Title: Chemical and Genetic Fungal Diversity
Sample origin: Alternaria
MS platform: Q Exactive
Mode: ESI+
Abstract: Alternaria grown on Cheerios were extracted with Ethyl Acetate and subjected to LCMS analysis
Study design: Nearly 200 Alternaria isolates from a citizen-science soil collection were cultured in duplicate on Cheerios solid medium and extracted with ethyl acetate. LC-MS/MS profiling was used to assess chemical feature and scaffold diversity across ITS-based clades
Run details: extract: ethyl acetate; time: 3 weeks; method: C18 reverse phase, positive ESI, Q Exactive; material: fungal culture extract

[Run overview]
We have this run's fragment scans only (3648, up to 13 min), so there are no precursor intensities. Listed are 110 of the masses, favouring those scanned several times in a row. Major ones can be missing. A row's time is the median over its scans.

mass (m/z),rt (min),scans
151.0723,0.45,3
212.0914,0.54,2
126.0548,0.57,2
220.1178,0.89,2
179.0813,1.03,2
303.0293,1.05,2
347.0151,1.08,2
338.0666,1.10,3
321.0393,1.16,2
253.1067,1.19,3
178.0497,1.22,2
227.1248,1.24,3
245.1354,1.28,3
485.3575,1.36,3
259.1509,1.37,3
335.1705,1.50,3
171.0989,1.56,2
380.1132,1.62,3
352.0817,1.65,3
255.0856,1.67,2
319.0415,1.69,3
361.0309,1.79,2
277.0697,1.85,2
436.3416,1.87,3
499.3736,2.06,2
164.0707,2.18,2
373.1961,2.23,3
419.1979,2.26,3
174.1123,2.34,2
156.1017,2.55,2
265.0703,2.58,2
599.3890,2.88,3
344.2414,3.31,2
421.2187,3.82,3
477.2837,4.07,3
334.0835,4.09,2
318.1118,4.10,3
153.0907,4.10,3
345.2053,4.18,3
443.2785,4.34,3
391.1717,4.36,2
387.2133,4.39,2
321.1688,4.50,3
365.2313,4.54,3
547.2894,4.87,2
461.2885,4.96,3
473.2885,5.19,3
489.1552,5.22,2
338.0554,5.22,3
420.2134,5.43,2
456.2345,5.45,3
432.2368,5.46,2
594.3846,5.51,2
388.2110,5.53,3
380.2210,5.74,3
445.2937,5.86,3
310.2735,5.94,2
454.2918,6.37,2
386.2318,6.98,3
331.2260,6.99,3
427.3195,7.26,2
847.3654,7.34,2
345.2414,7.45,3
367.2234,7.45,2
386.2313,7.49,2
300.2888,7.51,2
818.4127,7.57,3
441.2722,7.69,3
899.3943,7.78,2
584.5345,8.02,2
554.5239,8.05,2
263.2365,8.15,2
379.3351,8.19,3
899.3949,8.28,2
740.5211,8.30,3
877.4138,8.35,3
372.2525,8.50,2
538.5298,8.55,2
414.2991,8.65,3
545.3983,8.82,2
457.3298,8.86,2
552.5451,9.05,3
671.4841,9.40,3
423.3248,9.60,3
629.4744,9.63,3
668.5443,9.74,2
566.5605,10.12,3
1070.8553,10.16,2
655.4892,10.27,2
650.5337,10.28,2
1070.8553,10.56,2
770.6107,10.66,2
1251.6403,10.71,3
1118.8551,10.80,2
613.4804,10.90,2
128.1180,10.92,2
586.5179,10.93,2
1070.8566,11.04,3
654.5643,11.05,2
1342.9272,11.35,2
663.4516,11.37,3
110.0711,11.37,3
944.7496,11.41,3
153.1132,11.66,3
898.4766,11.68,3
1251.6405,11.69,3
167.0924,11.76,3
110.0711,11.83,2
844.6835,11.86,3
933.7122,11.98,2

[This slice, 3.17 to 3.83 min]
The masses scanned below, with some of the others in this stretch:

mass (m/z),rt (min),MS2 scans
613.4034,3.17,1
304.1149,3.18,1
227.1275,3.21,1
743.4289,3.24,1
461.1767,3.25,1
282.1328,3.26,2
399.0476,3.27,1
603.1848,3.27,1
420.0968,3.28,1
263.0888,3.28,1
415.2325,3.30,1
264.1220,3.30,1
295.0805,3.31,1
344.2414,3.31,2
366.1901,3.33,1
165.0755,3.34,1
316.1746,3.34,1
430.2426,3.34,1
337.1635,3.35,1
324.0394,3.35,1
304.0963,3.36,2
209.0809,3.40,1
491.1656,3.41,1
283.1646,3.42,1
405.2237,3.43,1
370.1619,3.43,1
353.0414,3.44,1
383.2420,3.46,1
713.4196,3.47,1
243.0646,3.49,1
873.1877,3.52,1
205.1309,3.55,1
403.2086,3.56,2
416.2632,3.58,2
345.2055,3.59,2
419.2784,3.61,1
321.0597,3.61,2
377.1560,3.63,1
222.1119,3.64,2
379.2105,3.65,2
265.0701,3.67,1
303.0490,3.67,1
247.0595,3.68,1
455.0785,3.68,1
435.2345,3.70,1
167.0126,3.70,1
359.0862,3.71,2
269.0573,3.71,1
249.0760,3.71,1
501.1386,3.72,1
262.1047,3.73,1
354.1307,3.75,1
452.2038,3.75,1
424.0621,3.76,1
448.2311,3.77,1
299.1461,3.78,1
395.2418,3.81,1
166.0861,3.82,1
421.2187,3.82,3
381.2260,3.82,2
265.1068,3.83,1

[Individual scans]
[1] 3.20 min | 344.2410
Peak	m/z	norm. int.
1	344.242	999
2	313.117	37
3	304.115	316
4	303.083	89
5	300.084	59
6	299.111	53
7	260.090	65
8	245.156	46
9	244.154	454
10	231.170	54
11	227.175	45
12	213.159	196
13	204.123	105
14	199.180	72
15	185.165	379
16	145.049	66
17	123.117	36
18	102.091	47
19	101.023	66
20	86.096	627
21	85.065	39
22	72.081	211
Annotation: Ion formula probably C18H34NO5+. A better scan would help confirm this.
Peak assignments: 72.081 C4H10N+ | 85.065 C5H9O+ | 86.096 C5H12N+ | 101.023 C4H5O3+ | 102.091 C5H12NO+ | 123.117 C9H15+ | 145.049 C6H9O4+ | 204.123 C9H18NO4+ | 244.154 C12H22NO4+ | 344.242 precursor

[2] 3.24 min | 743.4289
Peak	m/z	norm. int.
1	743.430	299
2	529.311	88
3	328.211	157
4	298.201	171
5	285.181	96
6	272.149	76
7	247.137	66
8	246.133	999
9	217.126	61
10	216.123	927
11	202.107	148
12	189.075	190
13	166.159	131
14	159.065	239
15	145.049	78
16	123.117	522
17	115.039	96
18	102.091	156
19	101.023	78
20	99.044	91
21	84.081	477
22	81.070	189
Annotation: By mass alone: 166.159 C11H20N+, 145.049 C6H9O4+, 123.117 C9H15+, 115.039 C5H7O3+, 102.091 C5H12NO+, 101.023 C4H5O3+, 99.044 C5H7O2+, 84.081 C5H10N+, 81.070 C6H9+.

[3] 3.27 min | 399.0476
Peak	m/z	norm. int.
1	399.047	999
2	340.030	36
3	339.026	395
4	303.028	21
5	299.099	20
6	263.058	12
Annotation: Ion formula probably C15H18Cl2N2NaO5+. This ion alone may not settle the call.
Peak assignments: 299.099 C14H16N2NaO4+ (loss of CH2Cl2O) | 303.028 C12H13Cl2N2O3+ (loss of C3H5NaO2) | 339.026 C13H14Cl2N2NaO3+ (loss of C2H4O2) | 399.047 precursor

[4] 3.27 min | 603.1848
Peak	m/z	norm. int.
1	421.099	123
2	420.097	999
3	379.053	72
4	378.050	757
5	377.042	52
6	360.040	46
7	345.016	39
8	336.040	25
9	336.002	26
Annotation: Ion formula probably C28H34NaO13+. What was isolated is the M+2 isotope of that ion.

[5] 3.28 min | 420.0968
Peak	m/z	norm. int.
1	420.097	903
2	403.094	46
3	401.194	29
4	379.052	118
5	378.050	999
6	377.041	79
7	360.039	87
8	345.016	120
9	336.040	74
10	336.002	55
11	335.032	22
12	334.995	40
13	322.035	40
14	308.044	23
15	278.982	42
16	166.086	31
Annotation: Reads as iron adduct ion (FeC18H24N2O6+).

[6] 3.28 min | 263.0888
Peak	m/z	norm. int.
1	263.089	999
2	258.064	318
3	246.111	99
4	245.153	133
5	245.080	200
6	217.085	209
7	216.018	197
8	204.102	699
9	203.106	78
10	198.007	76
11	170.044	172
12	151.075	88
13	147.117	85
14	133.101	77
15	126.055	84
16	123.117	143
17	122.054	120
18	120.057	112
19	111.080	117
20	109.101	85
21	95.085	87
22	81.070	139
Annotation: Composition C12H16NaO5+; not identified further. A better scan would help confirm this.

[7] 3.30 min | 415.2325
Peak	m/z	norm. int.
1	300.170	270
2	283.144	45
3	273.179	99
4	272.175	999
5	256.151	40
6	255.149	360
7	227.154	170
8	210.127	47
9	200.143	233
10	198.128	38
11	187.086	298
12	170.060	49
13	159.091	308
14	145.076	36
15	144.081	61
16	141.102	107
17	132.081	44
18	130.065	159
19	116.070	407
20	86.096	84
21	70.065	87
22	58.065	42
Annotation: [M+H]+ of C22H30N4O4; probably Tentoxin, CC(C)CC1NC(=O)C(C)N(C)C(=O)CNC(=O)C(=Cc2ccccc2)N(C)C1=O or a near isomer. A better scan would help confirm this.
Peak assignments: 58.065 C3H8N+ | 70.065 C4H8N+ | 86.096 C5H12N+ | 116.070 C5H10NO2+ | 130.065 C9H8N+ | 132.081 C9H10N+ | 141.102 C7H13N2O+ | 144.081 C10H10N+ | 159.091 C10H11N2+ | 170.060 C11H8NO+ | 187.086 C11H11N2O+ | 200.143 C14H18N+ | 210.127 C15H16N+ | 227.154 C15H19N2+ | 255.149 C16H19N2O+ | 272.175 C16H22N3O+ | 283.144 C17H19N2O2+ | 300.170 C17H22N3O2+

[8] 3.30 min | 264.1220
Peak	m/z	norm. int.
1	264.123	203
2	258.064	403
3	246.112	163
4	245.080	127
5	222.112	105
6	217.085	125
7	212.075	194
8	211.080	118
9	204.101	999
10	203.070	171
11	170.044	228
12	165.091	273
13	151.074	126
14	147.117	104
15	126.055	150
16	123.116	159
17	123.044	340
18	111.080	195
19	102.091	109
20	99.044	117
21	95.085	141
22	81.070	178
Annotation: Ion C14H18NO4+, likely [M+H]+ of C14H17NO4; structure open.
Peak assignments: 81.070 C6H9+ | 95.085 C7H11+ | 99.044 C5H7O2+ | 102.091 C5H12NO+ | 111.080 C7H11O+ | 123.044 C7H7O2+ | 123.116 C9H15+ | 126.055 C6H8NO2+ | 147.117 C11H15+ | 151.074 C9H11O2+ | 165.091 C10H13O2+ (loss of C4H5NO2) | 170.044 C7H8NO4+ (loss of C7H10) | 203.070 C12H11O3+ (loss of C2H7NO) | 204.101 C12H14NO2+ (loss of C2H4O2) | 217.085 C13H13O3+ (loss of CH5NO) | 222.112 C12H16NO3+ (loss of C2H2O) | 246.112 C14H16NO3+ (loss of H2O) | 264.123 precursor

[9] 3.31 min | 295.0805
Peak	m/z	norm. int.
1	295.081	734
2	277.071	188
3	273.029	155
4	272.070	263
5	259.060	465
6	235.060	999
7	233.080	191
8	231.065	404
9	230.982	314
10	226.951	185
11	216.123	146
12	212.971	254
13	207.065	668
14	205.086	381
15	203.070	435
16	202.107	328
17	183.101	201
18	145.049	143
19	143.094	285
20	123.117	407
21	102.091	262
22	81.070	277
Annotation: Neutral losses: H2O to 277.071, 2 H2O to 259.060, C2H4O2 to 235.060, CH2O2 + H2O to 231.065. By mass alone: 145.049 C6H9O4+, 102.091 C5H12NO+, 81.070 C6H9+.

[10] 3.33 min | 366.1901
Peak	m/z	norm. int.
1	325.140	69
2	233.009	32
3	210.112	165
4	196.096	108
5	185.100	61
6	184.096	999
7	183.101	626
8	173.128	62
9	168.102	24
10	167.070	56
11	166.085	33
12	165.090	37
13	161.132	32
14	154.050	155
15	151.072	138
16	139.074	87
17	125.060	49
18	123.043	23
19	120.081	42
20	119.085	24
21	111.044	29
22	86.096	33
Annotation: Ion formula probably C19H28NO6+. A better scan would help confirm this.
Peak assignments: 120.081 C8H10N+ | 125.060 C7H9O2+ | 139.074 C8H11O2+ | 154.050 C7H8NO3+ | 167.070 C9H11O3+ | 183.101 C10H15O3+ | 184.096 C9H14NO3+ | 196.096 C10H14NO3+ | 210.112 C11H16NO3+

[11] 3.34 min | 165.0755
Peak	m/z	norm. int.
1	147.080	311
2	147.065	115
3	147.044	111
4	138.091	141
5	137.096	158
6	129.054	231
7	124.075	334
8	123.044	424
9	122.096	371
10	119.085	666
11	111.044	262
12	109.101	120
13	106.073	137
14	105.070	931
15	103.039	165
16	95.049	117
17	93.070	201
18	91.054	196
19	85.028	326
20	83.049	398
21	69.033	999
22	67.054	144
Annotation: Ion C6H13O5+, likely [M+H]+ of C6H12O5; structure open.

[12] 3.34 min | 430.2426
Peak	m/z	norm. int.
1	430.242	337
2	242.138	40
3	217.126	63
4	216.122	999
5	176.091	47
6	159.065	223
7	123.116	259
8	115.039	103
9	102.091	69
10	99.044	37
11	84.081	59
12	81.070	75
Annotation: [M+H]+ of C21H35NO8, probably COC(=O)CCC(=O)OCCN1C(C)(C)CC(OC(=O)CCC(=O)OC)CC1(C)C. Likely class: Carboxylic acids and derivatives.
Candidates for C21H35NO8 [M+H]+, with the chance of each: COC(=O)CCC(=O)OCCN1C(C)(C)CC(OC(=O)CCC(=O)OC)CC1(C)C (78%) | not listed (22%)
Peak assignments: 81.070 C6H9+ | 84.081 C5H10N+ tetrahydropyridinium (piperidine type) | 102.091 C5H12NO+ | 115.039 C5H7O3+ (piece *C(=O)CCC(=O)OC) | 123.116 C9H15+ | 159.065 C7H11O4+ (piece *CCOC(=O)CCC(=O)OC) | 176.091 C7H14NO4+ | 216.122 C10H18NO4+ | 242.138 C12H20NO4+ | 430.242 precursor

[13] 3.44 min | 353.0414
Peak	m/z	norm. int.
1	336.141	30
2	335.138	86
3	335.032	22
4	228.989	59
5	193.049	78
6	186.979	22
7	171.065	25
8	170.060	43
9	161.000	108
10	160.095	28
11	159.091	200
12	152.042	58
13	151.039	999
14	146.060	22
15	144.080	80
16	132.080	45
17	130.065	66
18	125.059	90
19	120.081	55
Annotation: Ion C16H14ClO7+, likely [M+H]+ of C16H13ClO7; structure open.
Peak assignments: 125.059 C7H9O2+ | 151.039 C8H7O3+ | 161.000 C6H6ClO3+ | 193.049 C10H9O4+ | 228.989 C9H6ClO5+

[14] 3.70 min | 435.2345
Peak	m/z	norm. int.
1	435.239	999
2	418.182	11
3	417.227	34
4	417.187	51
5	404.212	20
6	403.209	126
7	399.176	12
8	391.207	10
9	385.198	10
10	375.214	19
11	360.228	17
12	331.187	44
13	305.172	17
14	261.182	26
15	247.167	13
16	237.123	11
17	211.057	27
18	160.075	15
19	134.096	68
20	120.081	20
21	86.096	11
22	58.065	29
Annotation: Neutral losses: CH4O to 403.209, C2H4O2 to 375.214. By mass alone: 134.096 C9H12N+, 120.081 C8H10N+, 86.096 C5H12N+, 58.065 C3H8N+.

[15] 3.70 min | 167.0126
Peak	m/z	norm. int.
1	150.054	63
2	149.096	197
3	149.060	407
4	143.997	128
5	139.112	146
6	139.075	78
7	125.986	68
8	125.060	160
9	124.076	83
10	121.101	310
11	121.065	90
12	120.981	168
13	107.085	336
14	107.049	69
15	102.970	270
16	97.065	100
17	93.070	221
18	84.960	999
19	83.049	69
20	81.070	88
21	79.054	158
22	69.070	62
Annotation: Reads as inorganic or metal-containing ion. A better scan would help confirm this.

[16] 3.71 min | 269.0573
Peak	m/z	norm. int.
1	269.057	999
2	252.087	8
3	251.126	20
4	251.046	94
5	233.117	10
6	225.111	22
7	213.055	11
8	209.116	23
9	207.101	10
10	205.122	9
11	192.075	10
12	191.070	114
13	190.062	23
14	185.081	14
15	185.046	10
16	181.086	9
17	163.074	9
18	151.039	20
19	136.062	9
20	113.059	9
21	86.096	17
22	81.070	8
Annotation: Neutral losses: H2O to 251.046. By mass alone: 136.062 C5H6N5+, 113.059 C6H9O2+, 81.070 C6H9+.

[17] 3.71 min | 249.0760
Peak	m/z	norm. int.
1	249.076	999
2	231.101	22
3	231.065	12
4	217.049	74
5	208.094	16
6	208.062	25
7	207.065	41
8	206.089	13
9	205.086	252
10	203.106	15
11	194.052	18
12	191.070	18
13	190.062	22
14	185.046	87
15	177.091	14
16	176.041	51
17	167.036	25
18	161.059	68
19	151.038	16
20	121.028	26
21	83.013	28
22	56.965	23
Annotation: Ion C13H13O5+, likely [M+H]+ of C13H12O5; structure open.
Peak assignments: 83.013 C4H3O2+ | 121.028 C7H5O2+ | 151.038 C8H7O3+ (loss of C5H6O2) | 161.059 C10H9O2+ (loss of C3H4O3) | 177.091 C11H13O2+ (loss of C2O3) | 191.070 C11H11O3+ (loss of C2H2O2) | 205.086 C12H13O3+ (loss of CO2) | 207.065 C11H11O4+ (loss of C2H2O) | 217.049 C12H9O4+ (loss of CH4O) | 231.065 C13H11O4+ (loss of H2O) | 249.076 precursor

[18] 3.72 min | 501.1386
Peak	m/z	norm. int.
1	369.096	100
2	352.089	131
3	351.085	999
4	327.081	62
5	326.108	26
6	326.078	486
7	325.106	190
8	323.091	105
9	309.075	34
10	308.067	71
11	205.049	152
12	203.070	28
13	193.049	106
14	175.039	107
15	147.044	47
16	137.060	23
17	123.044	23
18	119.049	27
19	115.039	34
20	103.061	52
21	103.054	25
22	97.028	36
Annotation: Ion C25H25O11+, likely [M+H]+ of C25H24O11; structure open.
Peak assignments: 147.044 C9H7O2+ | 175.039 C10H7O3+ | 193.049 C10H9O4+ | 205.049 C11H9O4+ | 323.091 C19H15O5+ | 325.106 C19H17O5+ | 326.078 C18H14O6+• | 351.085 C20H15O6+ | 369.096 C20H17O7+

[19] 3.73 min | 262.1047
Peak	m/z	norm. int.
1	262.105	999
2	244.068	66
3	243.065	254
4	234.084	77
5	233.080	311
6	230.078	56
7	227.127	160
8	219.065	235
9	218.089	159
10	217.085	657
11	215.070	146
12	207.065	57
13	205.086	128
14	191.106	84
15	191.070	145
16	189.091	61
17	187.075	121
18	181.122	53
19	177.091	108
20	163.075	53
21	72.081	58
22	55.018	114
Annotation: Ion formula probably C12H17NNaO4+. A better scan would help confirm this.

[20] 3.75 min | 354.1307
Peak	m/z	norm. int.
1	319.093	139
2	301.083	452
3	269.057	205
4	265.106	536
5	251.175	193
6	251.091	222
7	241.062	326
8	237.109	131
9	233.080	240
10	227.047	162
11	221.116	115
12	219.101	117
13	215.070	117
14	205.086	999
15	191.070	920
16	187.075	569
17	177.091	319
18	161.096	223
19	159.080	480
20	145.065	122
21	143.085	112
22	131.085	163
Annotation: Reads as calcium adduct ion (CaC11H26N2O8+).

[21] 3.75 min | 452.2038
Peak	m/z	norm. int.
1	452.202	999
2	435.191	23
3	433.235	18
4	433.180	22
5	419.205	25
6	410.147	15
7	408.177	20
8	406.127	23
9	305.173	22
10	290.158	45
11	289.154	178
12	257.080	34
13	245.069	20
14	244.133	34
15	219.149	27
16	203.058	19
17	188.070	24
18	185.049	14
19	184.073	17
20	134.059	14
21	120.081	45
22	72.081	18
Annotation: Ion formula probably C24H31NNaO6+. A better scan would help confirm this.

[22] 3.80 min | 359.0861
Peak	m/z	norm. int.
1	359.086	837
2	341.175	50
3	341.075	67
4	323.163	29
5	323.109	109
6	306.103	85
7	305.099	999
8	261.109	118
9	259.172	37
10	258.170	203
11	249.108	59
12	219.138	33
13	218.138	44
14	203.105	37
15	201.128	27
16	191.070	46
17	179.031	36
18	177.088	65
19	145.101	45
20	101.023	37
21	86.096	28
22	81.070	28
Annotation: Neutral losses: HCl to 323.109, H3PO4 to 261.109.

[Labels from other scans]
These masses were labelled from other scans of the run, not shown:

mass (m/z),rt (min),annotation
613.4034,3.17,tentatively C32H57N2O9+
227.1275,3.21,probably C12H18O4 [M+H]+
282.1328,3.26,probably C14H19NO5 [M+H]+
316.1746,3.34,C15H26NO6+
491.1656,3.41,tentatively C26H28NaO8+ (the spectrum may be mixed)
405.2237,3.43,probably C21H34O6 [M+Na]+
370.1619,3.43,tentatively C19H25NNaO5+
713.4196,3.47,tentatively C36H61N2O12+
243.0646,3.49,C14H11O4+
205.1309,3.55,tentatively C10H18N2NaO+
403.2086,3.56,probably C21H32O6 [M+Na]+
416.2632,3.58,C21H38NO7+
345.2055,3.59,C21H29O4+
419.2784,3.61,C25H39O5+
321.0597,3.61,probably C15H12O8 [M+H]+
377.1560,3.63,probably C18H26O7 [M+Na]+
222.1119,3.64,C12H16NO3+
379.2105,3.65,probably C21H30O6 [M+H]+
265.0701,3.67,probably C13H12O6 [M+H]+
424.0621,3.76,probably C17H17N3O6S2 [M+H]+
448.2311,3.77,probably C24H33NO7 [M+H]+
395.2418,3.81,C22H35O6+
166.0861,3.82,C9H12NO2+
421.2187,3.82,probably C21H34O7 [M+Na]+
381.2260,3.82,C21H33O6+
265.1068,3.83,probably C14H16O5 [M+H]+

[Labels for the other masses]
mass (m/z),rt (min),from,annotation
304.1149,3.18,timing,probably [M+Na]+ of the molecule that gives 282.1328 (C14H19NO5)
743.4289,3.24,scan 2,no label
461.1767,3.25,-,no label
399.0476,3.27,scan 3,tentatively C15H18Cl2N2NaO5+
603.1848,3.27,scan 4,perhaps an isotope peak of C28H34NaO13+
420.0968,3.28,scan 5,probably an iron adduct ion
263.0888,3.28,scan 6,probably C12H16NaO5+
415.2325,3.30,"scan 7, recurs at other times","likely Tentoxin or an isomer, C22H30N4O4 [M+H]+ (perhaps background, or a peak's tail)"
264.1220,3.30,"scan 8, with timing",probably [M+H-H2O]+ of the molecule that gives 282.1328 (C14H19NO5)
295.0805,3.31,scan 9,no label
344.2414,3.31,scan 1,tentatively C18H34NO5+
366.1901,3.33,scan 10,tentatively C19H28NO6+
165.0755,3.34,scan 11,probably C6H12O5 [M+H]+
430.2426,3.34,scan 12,"likely COC(=O)CCC(=O)OCCN1C(C)(C)CC(OC(=O)CCC(=O)OC)CC1(C)C, C21H35NO8 [M+H]+, usually a lab contaminant"
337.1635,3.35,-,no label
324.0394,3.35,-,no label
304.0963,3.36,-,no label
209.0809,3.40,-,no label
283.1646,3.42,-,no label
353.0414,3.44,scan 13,probably C16H13ClO7 [M+H]+
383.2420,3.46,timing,probably [M+H]+ of the molecule that gives 405.2237 (C21H34O6)
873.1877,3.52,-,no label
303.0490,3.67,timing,probably [M+H-H2O]+ of the molecule that gives 321.0597 (C15H12O8)
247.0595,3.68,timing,probably [M+H-H2O]+ of the molecule that gives 265.0701 (C13H12O6)
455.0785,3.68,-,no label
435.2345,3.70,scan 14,no label
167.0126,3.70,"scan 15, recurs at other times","probably an inorganic or metal-containing ion (perhaps background, or a peak's tail)"
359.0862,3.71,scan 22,no label
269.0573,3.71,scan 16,no label
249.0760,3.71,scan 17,probably C13H12O5 [M+H]+
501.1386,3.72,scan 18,probably C25H24O11 [M+H]+
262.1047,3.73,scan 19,tentatively C12H17NNaO4+
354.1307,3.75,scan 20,probably a calcium adduct ion
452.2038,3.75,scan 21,tentatively C24H31NNaO6+
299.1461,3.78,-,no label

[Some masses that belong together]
- At 3.26 min, 3 masses probably come from one molecule, C14H19NO5: 282.1328 [M+H]+, 304.1149 [M+Na]+ and 264.1220 [M+H-H2O]+.
- At 3.43 min, 2 masses probably come from one molecule, C21H34O6: 405.2237 [M+Na]+ and 383.2420 [M+H]+.
- At 3.61 min, 2 masses probably come from one molecule, C15H12O8: 321.0597 [M+H]+ and 303.0490 [M+H-H2O]+.
- At 3.67 min, 2 masses probably come from one molecule, C13H12O6: 265.0701 [M+H]+ and 247.0595 [M+H-H2O]+.